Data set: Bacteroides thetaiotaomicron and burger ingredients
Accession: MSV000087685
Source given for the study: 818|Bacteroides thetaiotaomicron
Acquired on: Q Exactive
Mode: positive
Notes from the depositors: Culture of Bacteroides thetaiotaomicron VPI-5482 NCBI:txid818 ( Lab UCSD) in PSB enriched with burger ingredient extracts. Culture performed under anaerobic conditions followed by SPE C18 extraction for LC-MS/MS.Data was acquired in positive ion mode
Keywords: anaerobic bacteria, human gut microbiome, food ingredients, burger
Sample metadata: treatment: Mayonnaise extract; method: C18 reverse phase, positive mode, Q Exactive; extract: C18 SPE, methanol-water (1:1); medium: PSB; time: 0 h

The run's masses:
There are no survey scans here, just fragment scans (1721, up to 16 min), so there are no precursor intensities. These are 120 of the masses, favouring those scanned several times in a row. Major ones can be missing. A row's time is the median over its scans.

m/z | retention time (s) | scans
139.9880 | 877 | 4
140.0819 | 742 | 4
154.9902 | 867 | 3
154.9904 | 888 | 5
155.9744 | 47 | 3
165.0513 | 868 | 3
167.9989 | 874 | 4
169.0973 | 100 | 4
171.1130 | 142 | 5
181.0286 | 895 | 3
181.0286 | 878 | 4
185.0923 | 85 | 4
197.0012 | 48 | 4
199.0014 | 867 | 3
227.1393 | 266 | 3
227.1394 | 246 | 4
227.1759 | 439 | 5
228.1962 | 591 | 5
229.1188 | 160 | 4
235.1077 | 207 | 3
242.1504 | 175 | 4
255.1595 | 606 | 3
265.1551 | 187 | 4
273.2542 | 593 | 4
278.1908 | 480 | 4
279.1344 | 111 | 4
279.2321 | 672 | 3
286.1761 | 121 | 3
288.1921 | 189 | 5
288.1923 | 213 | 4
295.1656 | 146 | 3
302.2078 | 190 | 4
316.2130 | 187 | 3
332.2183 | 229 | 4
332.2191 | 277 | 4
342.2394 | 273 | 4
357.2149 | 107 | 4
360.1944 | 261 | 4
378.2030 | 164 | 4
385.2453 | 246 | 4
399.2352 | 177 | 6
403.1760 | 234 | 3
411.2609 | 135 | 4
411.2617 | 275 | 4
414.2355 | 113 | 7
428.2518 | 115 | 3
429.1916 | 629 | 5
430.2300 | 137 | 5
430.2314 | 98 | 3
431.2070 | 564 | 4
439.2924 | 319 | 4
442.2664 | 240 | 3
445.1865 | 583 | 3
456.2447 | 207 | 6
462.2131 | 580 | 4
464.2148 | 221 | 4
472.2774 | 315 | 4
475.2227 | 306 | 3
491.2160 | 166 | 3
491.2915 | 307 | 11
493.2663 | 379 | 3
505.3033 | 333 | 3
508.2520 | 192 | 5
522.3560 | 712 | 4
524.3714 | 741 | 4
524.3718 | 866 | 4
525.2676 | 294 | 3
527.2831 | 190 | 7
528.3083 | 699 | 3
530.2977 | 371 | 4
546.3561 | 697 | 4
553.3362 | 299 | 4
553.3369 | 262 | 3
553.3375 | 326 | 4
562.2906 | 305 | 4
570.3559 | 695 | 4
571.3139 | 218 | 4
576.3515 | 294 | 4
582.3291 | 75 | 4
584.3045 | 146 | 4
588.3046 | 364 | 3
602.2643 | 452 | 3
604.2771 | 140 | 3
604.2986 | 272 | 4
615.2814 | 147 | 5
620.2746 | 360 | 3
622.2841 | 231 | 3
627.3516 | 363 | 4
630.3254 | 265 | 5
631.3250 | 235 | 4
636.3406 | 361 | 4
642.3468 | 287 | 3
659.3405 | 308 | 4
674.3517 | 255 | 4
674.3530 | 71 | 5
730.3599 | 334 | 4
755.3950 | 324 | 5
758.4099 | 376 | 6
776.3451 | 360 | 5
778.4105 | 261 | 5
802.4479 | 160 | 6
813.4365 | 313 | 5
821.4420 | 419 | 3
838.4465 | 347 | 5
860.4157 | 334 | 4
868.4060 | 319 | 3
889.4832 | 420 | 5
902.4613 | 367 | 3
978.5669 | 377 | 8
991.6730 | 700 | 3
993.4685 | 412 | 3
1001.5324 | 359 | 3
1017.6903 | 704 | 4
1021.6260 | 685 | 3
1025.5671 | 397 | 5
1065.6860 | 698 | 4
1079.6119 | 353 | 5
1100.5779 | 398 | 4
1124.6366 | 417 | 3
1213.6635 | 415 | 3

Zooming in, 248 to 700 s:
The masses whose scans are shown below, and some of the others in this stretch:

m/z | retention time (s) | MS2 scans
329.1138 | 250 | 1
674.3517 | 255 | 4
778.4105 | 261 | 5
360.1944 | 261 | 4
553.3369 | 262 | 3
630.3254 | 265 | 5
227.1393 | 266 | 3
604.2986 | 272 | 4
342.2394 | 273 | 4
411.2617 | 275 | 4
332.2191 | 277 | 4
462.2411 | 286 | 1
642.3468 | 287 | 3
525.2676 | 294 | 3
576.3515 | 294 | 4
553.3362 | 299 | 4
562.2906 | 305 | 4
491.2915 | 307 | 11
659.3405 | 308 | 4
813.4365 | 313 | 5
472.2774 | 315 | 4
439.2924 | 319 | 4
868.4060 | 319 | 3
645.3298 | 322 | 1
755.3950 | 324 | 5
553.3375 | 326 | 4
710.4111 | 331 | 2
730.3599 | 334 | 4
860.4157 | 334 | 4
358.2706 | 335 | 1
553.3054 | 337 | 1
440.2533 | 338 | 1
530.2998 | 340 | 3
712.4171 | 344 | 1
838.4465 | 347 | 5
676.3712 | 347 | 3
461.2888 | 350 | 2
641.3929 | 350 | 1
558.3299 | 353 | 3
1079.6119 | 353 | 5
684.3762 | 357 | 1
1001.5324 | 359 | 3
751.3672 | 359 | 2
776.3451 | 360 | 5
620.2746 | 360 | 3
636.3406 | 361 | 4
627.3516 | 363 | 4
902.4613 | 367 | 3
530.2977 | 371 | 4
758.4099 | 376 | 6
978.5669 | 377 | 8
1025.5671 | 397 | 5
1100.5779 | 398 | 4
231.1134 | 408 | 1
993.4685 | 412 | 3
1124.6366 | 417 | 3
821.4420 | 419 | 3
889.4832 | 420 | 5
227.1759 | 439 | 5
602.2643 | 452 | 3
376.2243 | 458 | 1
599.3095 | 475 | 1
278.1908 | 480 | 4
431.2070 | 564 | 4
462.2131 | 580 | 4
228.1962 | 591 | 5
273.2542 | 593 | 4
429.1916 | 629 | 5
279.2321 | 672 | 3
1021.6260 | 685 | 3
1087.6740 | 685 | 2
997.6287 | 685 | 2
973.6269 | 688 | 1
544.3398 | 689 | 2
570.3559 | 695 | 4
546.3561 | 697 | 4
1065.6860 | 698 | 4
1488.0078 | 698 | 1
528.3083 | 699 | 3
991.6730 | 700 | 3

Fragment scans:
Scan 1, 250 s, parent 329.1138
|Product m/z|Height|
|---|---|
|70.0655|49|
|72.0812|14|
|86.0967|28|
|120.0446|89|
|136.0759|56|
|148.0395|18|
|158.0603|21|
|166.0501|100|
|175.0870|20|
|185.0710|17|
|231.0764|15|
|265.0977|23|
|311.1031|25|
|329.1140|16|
Best ion formula, uncertain: C17H17N2O5+.
Fragment ions:
329.1140 = C17H17N2O5+ precursor
311.1031 = C17H15N2O4+ loss of H2O
265.0977 = C16H13N2O2+ loss of CH2O2 + H2O
231.0764 = C12H11N2O3+ loss of C5H6O2
185.0710 = C11H9N2O+ loss of C6H8O4
175.0870 = C10H11N2O+ loss of C7H6O4
166.0501 = C8H8NO3+ loss of C9H9NO2
158.0603 = C10H8NO+ loss of C7H9NO4
148.0395 = C8H6NO2+ loss of C9H11NO3
136.0759 = C8H10NO+ loss of C9H7NO4
120.0446 = C7H6NO+
72.0812 = C4H10N+
70.0655 = C4H8N+

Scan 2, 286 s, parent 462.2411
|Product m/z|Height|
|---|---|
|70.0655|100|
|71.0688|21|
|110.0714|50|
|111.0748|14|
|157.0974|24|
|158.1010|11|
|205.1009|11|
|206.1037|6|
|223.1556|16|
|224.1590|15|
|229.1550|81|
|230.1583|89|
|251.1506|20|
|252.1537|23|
Small ions: 157.0974 C7H13N2O2+, 110.0714 C5H8N3+, 70.0655 C4H8N+. Often a marker: 110.0714 (histidine immonium), 70.0655 (proline immonium); isomers are possible.

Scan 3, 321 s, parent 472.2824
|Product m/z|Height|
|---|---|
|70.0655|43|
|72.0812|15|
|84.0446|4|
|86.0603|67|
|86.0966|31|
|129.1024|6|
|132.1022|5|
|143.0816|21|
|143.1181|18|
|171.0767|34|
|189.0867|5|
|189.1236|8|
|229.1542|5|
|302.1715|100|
Small ions: 171.0767 C7H11N2O3+, 143.1181 C7H15N2O+, 143.0816 C6H11N2O2+, 129.1024 C6H13N2O+, 86.0966 C5H12N+, 86.0603 C4H8NO+, 72.0812 C4H10N+, 70.0655 C4H8N+. Often a marker: 86.0966 (leucine or isoleucine immonium), 70.0655 (proline immonium); isomers are possible.

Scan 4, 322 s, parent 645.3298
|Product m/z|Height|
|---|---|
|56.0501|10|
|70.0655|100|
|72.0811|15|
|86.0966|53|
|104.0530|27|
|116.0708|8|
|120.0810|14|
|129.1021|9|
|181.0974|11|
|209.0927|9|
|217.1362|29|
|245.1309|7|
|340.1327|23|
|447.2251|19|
Best ion formula, uncertain: C28H49N6O9S+.
Possible structures for C28H48N6O9S [M+H]+ (probability):
0.19 CCC(C)C(NC(=O)C(CCSC)NC(=O)C1CCCN1C(=O)C(N)CCC(=O)O)C(=O)NCC(=O)NC(C(=O)O)C(C)C
0.81 not listed
Fragment ions:
209.0927 = C10H13N2O3+
181.0974 = C9H13N2O2+
129.1021 = C6H13N2O+
120.0810 = C8H10N+
116.0708 = C5H10NO2+
104.0530 = C4H10NS+
86.0966 = C5H12N+
72.0811 = C4H10N+
70.0655 = C4H8N+
56.0501 = C3H6N+

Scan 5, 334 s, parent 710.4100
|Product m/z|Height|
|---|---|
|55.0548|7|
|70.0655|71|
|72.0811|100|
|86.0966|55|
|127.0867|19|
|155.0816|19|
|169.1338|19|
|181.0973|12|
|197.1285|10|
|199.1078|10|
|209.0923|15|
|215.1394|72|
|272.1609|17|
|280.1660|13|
[M+H]+ of C33H55N7O10; probably CC(C)CC(NC(=O)C(NC(=O)C1CCCN1C(=O)C(N)CCC(=O)O)C(C)C)C(=O)NCC(=O)N1CCCC1C(=O)NC(C(=O)O)C(C)C or a near isomer.
Fragment ions:
280.1660 = C14H22N3O3+
215.1394 = C10H19N2O3+
209.0923 = C10H13N2O3+
199.1078 = C9H15N2O3+
197.1285 = C10H17N2O2+
181.0973 = C9H13N2O2+
169.1338 = C9H17N2O+
155.0816 = C7H11N2O2+
127.0867 = C6H11N2O+
86.0966 = C5H12N+
72.0811 = C4H10N+
70.0655 = C4H8N+
55.0548 = C4H7+

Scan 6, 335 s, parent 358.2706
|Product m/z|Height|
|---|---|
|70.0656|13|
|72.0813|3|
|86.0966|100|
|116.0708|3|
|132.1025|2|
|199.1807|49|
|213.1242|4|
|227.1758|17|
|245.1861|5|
C18H36N3O4+; most likely C18H35N3O4 as [M+H]+. No structure assigned.
Possible structures for C18H35N3O4 [M+H]+ (probability):
0.15 Leu-leu-leu, CC(C)CC(N)C(=O)NC(CC(C)C)C(=O)NC(CC(C)C)C(=O)O
0.04 Ile-Ile-Ile, CCC(C)C(N)C(=O)NC(C(=O)NC(C(=O)O)C(C)CC)C(C)CC
0.81 not listed
Fragment ions:
245.1861 = C12H25N2O3+ loss of C6H11NO
227.1758 = C12H23N2O2+ loss of C6H13NO2
199.1807 = C11H23N2O+ loss of C7H13NO3
86.0966 = C5H12N+
70.0656 = C4H8N+

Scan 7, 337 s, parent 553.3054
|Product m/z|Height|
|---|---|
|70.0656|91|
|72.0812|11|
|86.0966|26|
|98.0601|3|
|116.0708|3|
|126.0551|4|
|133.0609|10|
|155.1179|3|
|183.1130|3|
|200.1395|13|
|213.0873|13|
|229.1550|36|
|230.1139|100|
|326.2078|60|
Candidate ion formulas, none certain: C27H45N4O6S+, score 0.12. Small ions: 86.0966 C5H12N+, 72.0812 C4H10N+, 70.0656 C4H8N+. Often a marker: 86.0966 (leucine or isoleucine immonium), 70.0656 (proline immonium); isomers are possible.

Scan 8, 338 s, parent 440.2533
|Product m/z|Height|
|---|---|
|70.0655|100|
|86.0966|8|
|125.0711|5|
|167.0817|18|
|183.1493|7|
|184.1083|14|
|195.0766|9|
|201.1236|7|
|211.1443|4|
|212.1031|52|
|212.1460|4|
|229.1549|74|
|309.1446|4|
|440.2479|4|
Small ions: 167.0817 C8H11N2O2+, 125.0711 C6H9N2O+, 86.0966 C5H12N+, 70.0655 C4H8N+. Often a marker: 70.0655 (proline immonium); isomers are possible.

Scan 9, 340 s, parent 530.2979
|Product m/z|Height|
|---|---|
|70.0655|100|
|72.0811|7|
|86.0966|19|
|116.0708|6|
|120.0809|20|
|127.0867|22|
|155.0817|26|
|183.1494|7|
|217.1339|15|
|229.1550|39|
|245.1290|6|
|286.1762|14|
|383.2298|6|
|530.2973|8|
Tentatively CCC(C)C(NC(=O)C1CCCN1C(=O)CNC(=O)C1CCCN1C(=O)C(N)Cc1ccccc1)C(=O)O or a related isomer (C27H39N5O6, [M+H]+). Class: Polypeptides.
Possible structures for C27H39N5O6 [M+H]+ (probability):
0.40 CCC(C)C(NC(=O)C1CCCN1C(=O)CNC(=O)C1CCCN1C(=O)C(N)Cc1ccccc1)C(=O)O
0.04 CC(C)CC(NC(=O)C1CCCN1C(=O)CNC(=O)C1CCCN1C(=O)C(N)Cc1ccccc1)C(=O)O (in silico)
0.56 not listed
Fragment ions:
530.2973 = C27H40N5O6+ precursor
383.2298 = C18H31N4O5+ loss of C9H9NO
286.1762 = C13H24N3O4+
245.1290 = C14H17N2O2+
229.1550 = C11H21N2O3+
217.1339 = C13H17N2O+
183.1494 = C10H19N2O+
155.0817 = C7H11N2O2+
127.0867 = C6H11N2O+
120.0809 = C8H10N+
116.0708 = C5H10NO2+
86.0966 = C5H12N+
72.0811 = C4H10N+
70.0655 = C4H8N+

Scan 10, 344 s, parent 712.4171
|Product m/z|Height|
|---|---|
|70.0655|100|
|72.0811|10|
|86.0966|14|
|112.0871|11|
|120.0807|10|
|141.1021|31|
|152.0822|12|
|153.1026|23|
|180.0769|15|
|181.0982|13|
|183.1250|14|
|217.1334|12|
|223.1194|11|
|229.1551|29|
Small ions: 153.1026 C8H13N2O+, 152.0822 C7H10N3O+, 120.0807 C8H10N+, 112.0871 C5H10N3+, 86.0966 C5H12N+, 72.0811 C4H10N+, 70.0655 C4H8N+. Often a marker: 70.0655 (proline immonium); isomers are possible.

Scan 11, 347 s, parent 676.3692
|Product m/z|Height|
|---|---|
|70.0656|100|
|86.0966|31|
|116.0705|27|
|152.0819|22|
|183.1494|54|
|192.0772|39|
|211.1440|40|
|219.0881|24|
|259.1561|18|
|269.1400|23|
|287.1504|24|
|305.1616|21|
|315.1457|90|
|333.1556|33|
Best ion formula, uncertain: C32H50N7O9+. This spectrum alone may not be enough to confirm it.
Fragment ions:
315.1457 = C16H19N4O3+
305.1616 = C15H21N4O3+
269.1400 = C15H17N4O+
259.1561 = C14H19N4O+
219.0881 = C10H11N4O2+
211.1440 = C11H19N2O2+
192.0772 = C9H10N3O2+
183.1494 = C10H19N2O+
152.0819 = C7H10N3O+
116.0705 = C5H10NO2+
86.0966 = C5H12N+
70.0656 = C4H8N+

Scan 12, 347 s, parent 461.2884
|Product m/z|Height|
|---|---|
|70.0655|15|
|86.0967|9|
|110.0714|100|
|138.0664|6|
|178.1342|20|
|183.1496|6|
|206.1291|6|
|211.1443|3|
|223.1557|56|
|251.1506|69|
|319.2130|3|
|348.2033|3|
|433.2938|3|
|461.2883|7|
Candidate ion formulas, none certain: C23H37N6O4+, score 0.09. Small ions: 138.0664 C6H8N3O+, 110.0714 C5H8N3+, 86.0967 C5H12N+, 70.0655 C4H8N+. Often a marker: 110.0714 (histidine immonium), 70.0655 (proline immonium); isomers are possible.

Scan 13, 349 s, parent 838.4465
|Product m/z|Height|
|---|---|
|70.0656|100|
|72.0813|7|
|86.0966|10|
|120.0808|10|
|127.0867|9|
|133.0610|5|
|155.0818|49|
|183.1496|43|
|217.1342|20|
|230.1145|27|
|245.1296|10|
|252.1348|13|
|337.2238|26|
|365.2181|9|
Tentatively CCC(C)C(NC(=O)C1CCCN1C(=O)CNC(=O)C1CCCN1C(=O)C(Cc1ccccc1)NC(=O)C1CCCN1)C(=O)N1CCCC1C(=O)NC(CC(N)=O)C(=O)O or a related isomer (C41H59N9O10, [M+H]+). Class: Peptidomimetics.
Possible structures for C41H59N9O10 [M+H]+ (probability):
0.42 CCC(C)C(NC(=O)C1CCCN1C(=O)CNC(=O)C1CCCN1C(=O)C(Cc1ccccc1)NC(=O)C1CCCN1)C(=O)N1CCCC1C(=O)NC(CC(N)=O)C(=O)O
0.03 CC(C)CC(NC(=O)C1CCCN1C(=O)CNC(=O)C1CCCN1C(=O)C(Cc1ccccc1)NC(=O)C1CCCN1)C(=O)N1CCCC1C(=O)NC(CC(N)=O)C(=O)O (in silico)
0.55 not listed
Fragment ions:
252.1348 = C12H18N3O3+
245.1296 = C14H17N2O2+
217.1342 = C13H17N2O+
183.1496 = C10H19N2O+
155.0818 = C7H11N2O2+
133.0610 = C4H9N2O3+
127.0867 = C6H11N2O+
120.0808 = C8H10N+
86.0966 = C5H12N+
72.0813 = C4H10N+
70.0656 = C4H8N+

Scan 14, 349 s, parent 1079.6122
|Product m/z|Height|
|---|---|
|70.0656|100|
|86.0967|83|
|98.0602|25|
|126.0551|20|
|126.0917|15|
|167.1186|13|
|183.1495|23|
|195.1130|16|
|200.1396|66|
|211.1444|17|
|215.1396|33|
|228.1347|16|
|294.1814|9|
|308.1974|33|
Tentatively CCC(C)C(NC(=O)C(N)CC(N)=O)C(=O)N1CCCC1C(=O)N1CCCC1C(=O)NC(CC(C)C)C(=O)NC(C(=O)NC(CCC(N)=O)C(=O)NC(C(=O)N1CCCC1C(=O)NC(C(=O)O)C(C)C)C(C)O)C(C)O or a related isomer (C49H82N12O15, [M+H]+).
Possible structures for C49H82N12O15 [M+H]+ (probability):
0.25 CCC(C)C(NC(=O)C(N)CC(N)=O)C(=O)N1CCCC1C(=O)N1CCCC1C(=O)NC(CC(C)C)C(=O)NC(C(=O)NC(CCC(N)=O)C(=O)NC(C(=O)N1CCCC1C(=O)NC(C(=O)O)C(C)C)C(C)O)C(C)O
0.75 not listed
Fragment ions:
308.1974 = C16H26N3O3+
294.1814 = C15H24N3O3+
228.1347 = C10H18N3O3+
215.1396 = C10H19N2O3+
211.1444 = C11H19N2O2+
200.1396 = C9H18N3O2+
195.1130 = C10H15N2O2+
183.1495 = C10H19N2O+
167.1186 = C9H15N2O+
126.0917 = C7H12NO+
126.0551 = C6H8NO2+
98.0602 = C5H8NO+
86.0967 = C5H12N+
70.0656 = C4H8N+

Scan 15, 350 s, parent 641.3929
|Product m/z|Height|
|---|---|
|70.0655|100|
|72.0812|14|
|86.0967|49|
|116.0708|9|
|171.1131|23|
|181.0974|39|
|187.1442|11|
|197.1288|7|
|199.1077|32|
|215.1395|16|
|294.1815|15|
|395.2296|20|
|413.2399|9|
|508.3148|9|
Small ions: 171.1131 C8H15N2O2+, 116.0708 C5H10NO2+, 86.0967 C5H12N+, 72.0812 C4H10N+, 70.0655 C4H8N+. Often a marker: 86.0967 (leucine or isoleucine immonium), 70.0655 (proline immonium); isomers are possible.

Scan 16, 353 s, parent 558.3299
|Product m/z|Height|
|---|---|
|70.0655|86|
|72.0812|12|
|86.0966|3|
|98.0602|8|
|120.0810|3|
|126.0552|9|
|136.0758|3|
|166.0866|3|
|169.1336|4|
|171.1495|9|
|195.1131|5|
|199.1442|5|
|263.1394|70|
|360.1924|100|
[M+H]+ of C29H43N5O6; probably CC(C)C(N)C(=O)NC(C(=O)N1CCCC1C(=O)N1CCCC1C(=O)NC(Cc1ccccc1)C(=O)O)C(C)C or a near isomer. Class: Polypeptides.
Fragment ions:
360.1924 = C19H26N3O4+ loss of C10H18N2O2
263.1394 = C14H19N2O3+
199.1442 = C10H19N2O2+
195.1131 = C10H15N2O2+
171.1495 = C9H19N2O+
126.0552 = C6H8NO2+
98.0602 = C5H8NO+
72.0812 = C4H10N+
70.0655 = C4H8N+

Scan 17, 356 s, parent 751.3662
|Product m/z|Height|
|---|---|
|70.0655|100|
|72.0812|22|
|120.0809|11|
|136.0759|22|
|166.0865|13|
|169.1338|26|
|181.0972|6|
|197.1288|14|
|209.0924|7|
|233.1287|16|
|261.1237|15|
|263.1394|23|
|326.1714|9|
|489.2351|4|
Tentatively CC(C)C(NC(=O)C1CCCN1C(=O)C(N)Cc1ccc(O)cc1)C(=O)NC(CCC(=O)O)C(=O)N1CCCC1C(=O)NC(Cc1ccccc1)C(=O)O or a related isomer (C38H50N6O10, [M+H]+). Class: Carboxylic acids and derivatives.
Fragment ions:
326.1714 = C15H24N3O5+
263.1394 = C14H19N2O3+
261.1237 = C14H17N2O3+
233.1287 = C13H17N2O2+
209.0924 = C10H13N2O3+
197.1288 = C10H17N2O2+
181.0972 = C9H13N2O2+
169.1338 = C9H17N2O+
166.0865 = C9H12NO2+
136.0759 = C8H10NO+
120.0809 = C8H10N+
72.0812 = C4H10N+
70.0655 = C4H8N+

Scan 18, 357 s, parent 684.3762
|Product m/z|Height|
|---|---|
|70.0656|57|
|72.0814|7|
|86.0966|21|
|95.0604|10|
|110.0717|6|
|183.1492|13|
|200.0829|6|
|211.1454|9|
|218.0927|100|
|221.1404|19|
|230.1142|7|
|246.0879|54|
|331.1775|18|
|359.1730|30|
Small ions: 95.0604 C5H7N2+, 86.0966 C5H12N+, 72.0814 C4H10N+, 70.0656 C4H8N+. Often a marker: 86.0966 (leucine or isoleucine immonium), 70.0656 (proline immonium); isomers are possible.

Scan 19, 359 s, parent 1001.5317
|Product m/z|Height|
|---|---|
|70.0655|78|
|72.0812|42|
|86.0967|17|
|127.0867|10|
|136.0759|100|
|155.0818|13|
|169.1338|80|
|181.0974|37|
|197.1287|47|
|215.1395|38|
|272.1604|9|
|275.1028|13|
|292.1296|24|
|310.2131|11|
[M+H]+ of C47H72N10O14; probably CC(C)CC(NC(=O)C(NC(=O)C1CCCN1C(=O)C(CCC(=O)O)NC(=O)C(CCC(N)=O)NC(=O)C(N)Cc1ccc(O)cc1)C(C)C)C(=O)NCC(=O)N1CCCC1C(=O)NC(C(=O)O)C(C)C or a near isomer. Class: Carboxylic acids and derivatives.
Fragment ions:
310.2131 = C16H28N3O3+
275.1028 = C14H15N2O4+
272.1604 = C12H22N3O4+
215.1395 = C10H19N2O3+
197.1287 = C10H17N2O2+
181.0974 = C9H13N2O2+
169.1338 = C9H17N2O+
155.0818 = C7H11N2O2+
136.0759 = C8H10NO+
127.0867 = C6H11N2O+
86.0967 = C5H12N+
72.0812 = C4H10N+
70.0655 = C4H8N+

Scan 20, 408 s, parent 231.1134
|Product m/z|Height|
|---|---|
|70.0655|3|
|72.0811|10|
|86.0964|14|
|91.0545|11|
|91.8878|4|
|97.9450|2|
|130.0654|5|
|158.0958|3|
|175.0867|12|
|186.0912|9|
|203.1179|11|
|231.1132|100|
The ion is C13H15N2O2+. Class: Carboxylic acids and derivatives.
Possible structures (probability):
0.06 O=C1NC2CCC(=O)N2C1Cc1ccccc1 as [M+H]+
0.04 3-benzyl-6-(2-hydroxyethyl)piperazine-2,5-dione, O=C1NC(Cc2ccccc2)C(=O)NC1CCO as [M+H-H2O]+
0.90 not listed
Fragment ions:
231.1132 = C13H15N2O2+ precursor
203.1179 = C12H15N2O+ loss of CO
186.0912 = C12H12NO+ loss of CH3NO
175.0867 = C10H11N2O+ loss of C3H4O
158.0958 = C11H12N+ loss of C2H3NO2
130.0654 = C9H8N+ loss of C4H7NO2
91.0545 = C7H7+ loss of C6H8N2O2
72.0811 = C4H10N+ loss of C9H5NO2
70.0655 = C4H8N+ loss of C9H7NO2

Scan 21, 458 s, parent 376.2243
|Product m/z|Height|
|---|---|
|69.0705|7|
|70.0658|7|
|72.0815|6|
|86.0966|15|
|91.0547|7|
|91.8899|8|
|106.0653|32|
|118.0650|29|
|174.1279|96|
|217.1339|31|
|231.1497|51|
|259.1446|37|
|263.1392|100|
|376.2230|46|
Best ion formula, uncertain: C20H30N3O4+. Class: Carboxylic acids and derivatives.
Fragment ions:
376.2230 = C20H30N3O4+ precursor
263.1392 = C14H19N2O3+ loss of C6H11NO
259.1446 = C15H19N2O2+ loss of C5H11NO2
231.1497 = C14H19N2O+ loss of C6H11NO3
217.1339 = C13H17N2O+ loss of C7H13NO3
174.1279 = C12H16N+
118.0650 = C8H8N+
106.0653 = C7H8N+
91.0547 = C7H7+
86.0966 = C5H12N+
72.0815 = C4H10N+
70.0658 = C4H8N+
69.0705 = C5H9+

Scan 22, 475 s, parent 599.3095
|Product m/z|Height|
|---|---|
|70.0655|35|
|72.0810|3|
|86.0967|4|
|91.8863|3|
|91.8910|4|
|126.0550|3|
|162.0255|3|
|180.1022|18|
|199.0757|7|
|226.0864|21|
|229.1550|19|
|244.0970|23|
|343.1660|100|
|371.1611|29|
Candidate ion formulas, none certain: C34H44N2NaO6+, score 0.11. Small ions: 70.0655 C4H8N+. Often a marker: 70.0655 (proline immonium); isomers are possible.

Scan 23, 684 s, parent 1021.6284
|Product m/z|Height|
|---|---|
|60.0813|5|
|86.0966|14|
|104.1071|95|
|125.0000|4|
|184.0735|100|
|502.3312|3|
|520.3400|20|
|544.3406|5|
Small ions: 104.1071 C5H14NO+, 86.0966 C5H12N+. Often a marker: 104.1071 (choline); isomers are possible.

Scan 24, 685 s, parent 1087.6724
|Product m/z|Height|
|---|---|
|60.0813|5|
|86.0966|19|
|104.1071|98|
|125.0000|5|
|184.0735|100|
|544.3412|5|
Best ion formula, uncertain: C56H101N2O14P2+.
Fragment ions:
184.0735 = C5H15NO4P+
125.0000 = C2H6O4P+
104.1071 = C5H14NO+
86.0966 = C5H12N+
60.0813 = C3H10N+

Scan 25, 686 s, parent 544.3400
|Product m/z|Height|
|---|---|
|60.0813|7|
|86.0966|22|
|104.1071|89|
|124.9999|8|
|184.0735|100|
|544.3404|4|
[M+H]+ of LPC 20:4, C28H50NO7P (rule-based lipid annotation). Double-bond position and branching are not determined.
Fragment ions:
544.3404 = C28H51NO7P+ precursor
184.0735 = C5H15NO4P+
124.9999 = C2H6O4P+
104.1071 = C5H14NO+
86.0966 = C5H12N+
60.0813 = C3H10N+

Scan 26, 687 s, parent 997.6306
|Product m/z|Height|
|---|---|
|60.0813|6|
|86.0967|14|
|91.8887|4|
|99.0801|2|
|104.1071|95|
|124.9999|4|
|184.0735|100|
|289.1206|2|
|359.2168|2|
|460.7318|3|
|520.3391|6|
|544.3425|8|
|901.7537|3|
Small ions: 104.1071 C5H14NO+, 86.0967 C5H12N+, 60.0813 C3H10N+. Often a marker: 104.1071 (choline); isomers are possible.

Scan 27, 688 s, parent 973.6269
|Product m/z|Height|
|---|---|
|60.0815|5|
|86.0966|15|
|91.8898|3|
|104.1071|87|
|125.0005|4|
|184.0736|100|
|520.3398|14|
Small ions: 104.1071 C5H14NO+, 86.0966 C5H12N+, 60.0815 C3H10N+. Often a marker: 104.1071 (choline); isomers are possible.

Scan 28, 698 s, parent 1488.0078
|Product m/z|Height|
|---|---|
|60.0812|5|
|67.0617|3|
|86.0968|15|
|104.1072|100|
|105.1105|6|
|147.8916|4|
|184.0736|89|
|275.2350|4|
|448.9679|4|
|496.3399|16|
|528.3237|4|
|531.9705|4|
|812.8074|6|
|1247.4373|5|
Small ions: 104.1072 C5H14NO+, 86.0968 C5H12N+. Often a marker: 104.1072 (choline); isomers are possible.

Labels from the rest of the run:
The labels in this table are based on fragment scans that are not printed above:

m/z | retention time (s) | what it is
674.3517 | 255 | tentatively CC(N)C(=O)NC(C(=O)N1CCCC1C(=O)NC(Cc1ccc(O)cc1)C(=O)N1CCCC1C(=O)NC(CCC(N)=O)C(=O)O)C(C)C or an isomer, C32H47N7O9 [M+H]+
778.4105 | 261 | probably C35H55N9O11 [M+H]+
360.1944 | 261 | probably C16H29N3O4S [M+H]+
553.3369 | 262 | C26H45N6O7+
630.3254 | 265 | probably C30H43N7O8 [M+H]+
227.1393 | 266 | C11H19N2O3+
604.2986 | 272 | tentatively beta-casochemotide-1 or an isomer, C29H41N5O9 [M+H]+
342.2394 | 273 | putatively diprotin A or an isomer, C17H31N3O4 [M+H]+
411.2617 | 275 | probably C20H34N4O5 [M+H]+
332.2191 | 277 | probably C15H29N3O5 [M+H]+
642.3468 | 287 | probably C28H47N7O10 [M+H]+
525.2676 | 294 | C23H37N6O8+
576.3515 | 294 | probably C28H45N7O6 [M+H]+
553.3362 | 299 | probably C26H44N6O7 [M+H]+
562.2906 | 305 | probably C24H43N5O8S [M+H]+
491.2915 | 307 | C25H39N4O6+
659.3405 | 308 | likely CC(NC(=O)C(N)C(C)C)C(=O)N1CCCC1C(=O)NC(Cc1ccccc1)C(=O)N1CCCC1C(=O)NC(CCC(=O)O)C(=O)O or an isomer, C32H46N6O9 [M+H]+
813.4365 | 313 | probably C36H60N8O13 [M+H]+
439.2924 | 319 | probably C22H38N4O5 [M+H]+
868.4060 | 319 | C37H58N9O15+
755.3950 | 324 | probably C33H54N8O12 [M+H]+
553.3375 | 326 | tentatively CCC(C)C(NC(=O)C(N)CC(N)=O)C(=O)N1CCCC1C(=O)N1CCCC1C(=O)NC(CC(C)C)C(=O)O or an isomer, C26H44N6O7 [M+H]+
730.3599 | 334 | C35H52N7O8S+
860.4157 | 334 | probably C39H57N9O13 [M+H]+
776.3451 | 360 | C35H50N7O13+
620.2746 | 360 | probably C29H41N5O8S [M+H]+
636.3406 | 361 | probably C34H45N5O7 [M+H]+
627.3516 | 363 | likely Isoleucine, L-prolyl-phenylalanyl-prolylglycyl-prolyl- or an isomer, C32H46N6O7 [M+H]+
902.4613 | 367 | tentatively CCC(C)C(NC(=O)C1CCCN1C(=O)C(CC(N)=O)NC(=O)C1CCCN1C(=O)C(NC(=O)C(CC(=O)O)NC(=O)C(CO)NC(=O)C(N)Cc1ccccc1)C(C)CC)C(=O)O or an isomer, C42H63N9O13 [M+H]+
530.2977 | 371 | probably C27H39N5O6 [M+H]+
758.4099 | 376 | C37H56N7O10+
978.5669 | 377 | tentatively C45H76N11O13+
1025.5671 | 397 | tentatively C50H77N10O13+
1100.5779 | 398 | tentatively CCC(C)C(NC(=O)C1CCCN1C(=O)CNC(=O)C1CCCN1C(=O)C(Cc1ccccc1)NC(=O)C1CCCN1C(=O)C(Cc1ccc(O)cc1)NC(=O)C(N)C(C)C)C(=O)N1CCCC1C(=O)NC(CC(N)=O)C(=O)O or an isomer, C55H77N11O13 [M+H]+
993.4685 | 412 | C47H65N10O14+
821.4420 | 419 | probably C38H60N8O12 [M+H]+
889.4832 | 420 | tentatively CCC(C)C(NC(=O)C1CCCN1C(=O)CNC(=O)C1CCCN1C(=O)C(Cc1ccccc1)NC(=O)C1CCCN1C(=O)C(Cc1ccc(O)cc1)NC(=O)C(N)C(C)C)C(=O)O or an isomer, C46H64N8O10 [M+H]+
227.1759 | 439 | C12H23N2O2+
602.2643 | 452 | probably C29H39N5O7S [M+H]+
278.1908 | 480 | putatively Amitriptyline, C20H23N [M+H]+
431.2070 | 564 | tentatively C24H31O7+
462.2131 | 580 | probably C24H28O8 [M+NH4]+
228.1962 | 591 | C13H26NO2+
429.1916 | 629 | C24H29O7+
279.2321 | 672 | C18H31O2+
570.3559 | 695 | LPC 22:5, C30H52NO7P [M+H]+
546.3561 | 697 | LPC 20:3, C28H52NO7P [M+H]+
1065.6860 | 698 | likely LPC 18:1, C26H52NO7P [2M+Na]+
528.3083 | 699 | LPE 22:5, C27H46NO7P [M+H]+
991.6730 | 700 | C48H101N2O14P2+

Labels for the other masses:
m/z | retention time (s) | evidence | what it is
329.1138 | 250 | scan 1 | tentatively C17H17N2O5+
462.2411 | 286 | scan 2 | unassigned
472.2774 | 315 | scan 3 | unassigned
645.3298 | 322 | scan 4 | tentatively C28H49N6O9S+
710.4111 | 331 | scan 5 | likely CC(C)CC(NC(=O)C(NC(=O)C1CCCN1C(=O)C(N)CCC(=O)O)C(C)C)C(=O)NCC(=O)N1CCCC1C(=O)NC(C(=O)O)C(C)C or an isomer, C33H55N7O10 [M+H]+
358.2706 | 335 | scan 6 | probably C18H35N3O4 [M+H]+
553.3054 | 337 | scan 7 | unassigned
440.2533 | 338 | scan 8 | unassigned
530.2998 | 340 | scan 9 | tentatively CCC(C)C(NC(=O)C1CCCN1C(=O)CNC(=O)C1CCCN1C(=O)C(N)Cc1ccccc1)C(=O)O or an isomer, C27H39N5O6 [M+H]+
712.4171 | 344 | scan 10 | unassigned
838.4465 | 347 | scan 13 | tentatively CCC(C)C(NC(=O)C1CCCN1C(=O)CNC(=O)C1CCCN1C(=O)C(Cc1ccccc1)NC(=O)C1CCCN1)C(=O)N1CCCC1C(=O)NC(CC(N)=O)C(=O)O or an isomer, C41H59N9O10 [M+H]+
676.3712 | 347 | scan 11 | tentatively C32H50N7O9+
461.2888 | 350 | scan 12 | unassigned
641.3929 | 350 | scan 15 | unassigned
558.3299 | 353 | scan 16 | likely CC(C)C(N)C(=O)NC(C(=O)N1CCCC1C(=O)N1CCCC1C(=O)NC(Cc1ccccc1)C(=O)O)C(C)C or an isomer, C29H43N5O6 [M+H]+
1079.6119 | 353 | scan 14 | tentatively CCC(C)C(NC(=O)C(N)CC(N)=O)C(=O)N1CCCC1C(=O)N1CCCC1C(=O)NC(CC(C)C)C(=O)NC(C(=O)NC(CCC(N)=O)C(=O)NC(C(=O)N1CCCC1C(=O)NC(C(=O)O)C(C)C)C(C)O)C(C)O or an isomer, C49H82N12O15 [M+H]+
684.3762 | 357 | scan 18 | unassigned
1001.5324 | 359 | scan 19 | likely CC(C)CC(NC(=O)C(NC(=O)C1CCCN1C(=O)C(CCC(=O)O)NC(=O)C(CCC(N)=O)NC(=O)C(N)Cc1ccc(O)cc1)C(C)C)C(=O)NCC(=O)N1CCCC1C(=O)NC(C(=O)O)C(C)C or an isomer, C47H72N10O14 [M+H]+
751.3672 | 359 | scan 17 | tentatively CC(C)C(NC(=O)C1CCCN1C(=O)C(N)Cc1ccc(O)cc1)C(=O)NC(CCC(=O)O)C(=O)N1CCCC1C(=O)NC(Cc1ccccc1)C(=O)O or an isomer, C38H50N6O10 [M+H]+
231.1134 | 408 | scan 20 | C13H15N2O2+
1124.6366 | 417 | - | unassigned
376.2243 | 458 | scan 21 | tentatively C20H30N3O4+
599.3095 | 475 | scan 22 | unassigned
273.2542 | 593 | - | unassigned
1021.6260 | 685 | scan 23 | unassigned
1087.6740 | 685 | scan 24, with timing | probably [2M+H]+ of the molecule that gives 544.3398 (LPC 20:4)
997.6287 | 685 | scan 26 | unassigned
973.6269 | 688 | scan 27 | unassigned
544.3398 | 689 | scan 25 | LPC 20:4, C28H50NO7P [M+H]+
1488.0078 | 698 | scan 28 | unassigned

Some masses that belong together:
- At 689 s, 2 masses probably come from one molecule, LPC 20:4 (C28H50NO7P): 544.3398 [M+H]+ and 1087.6740 [2M+H]+.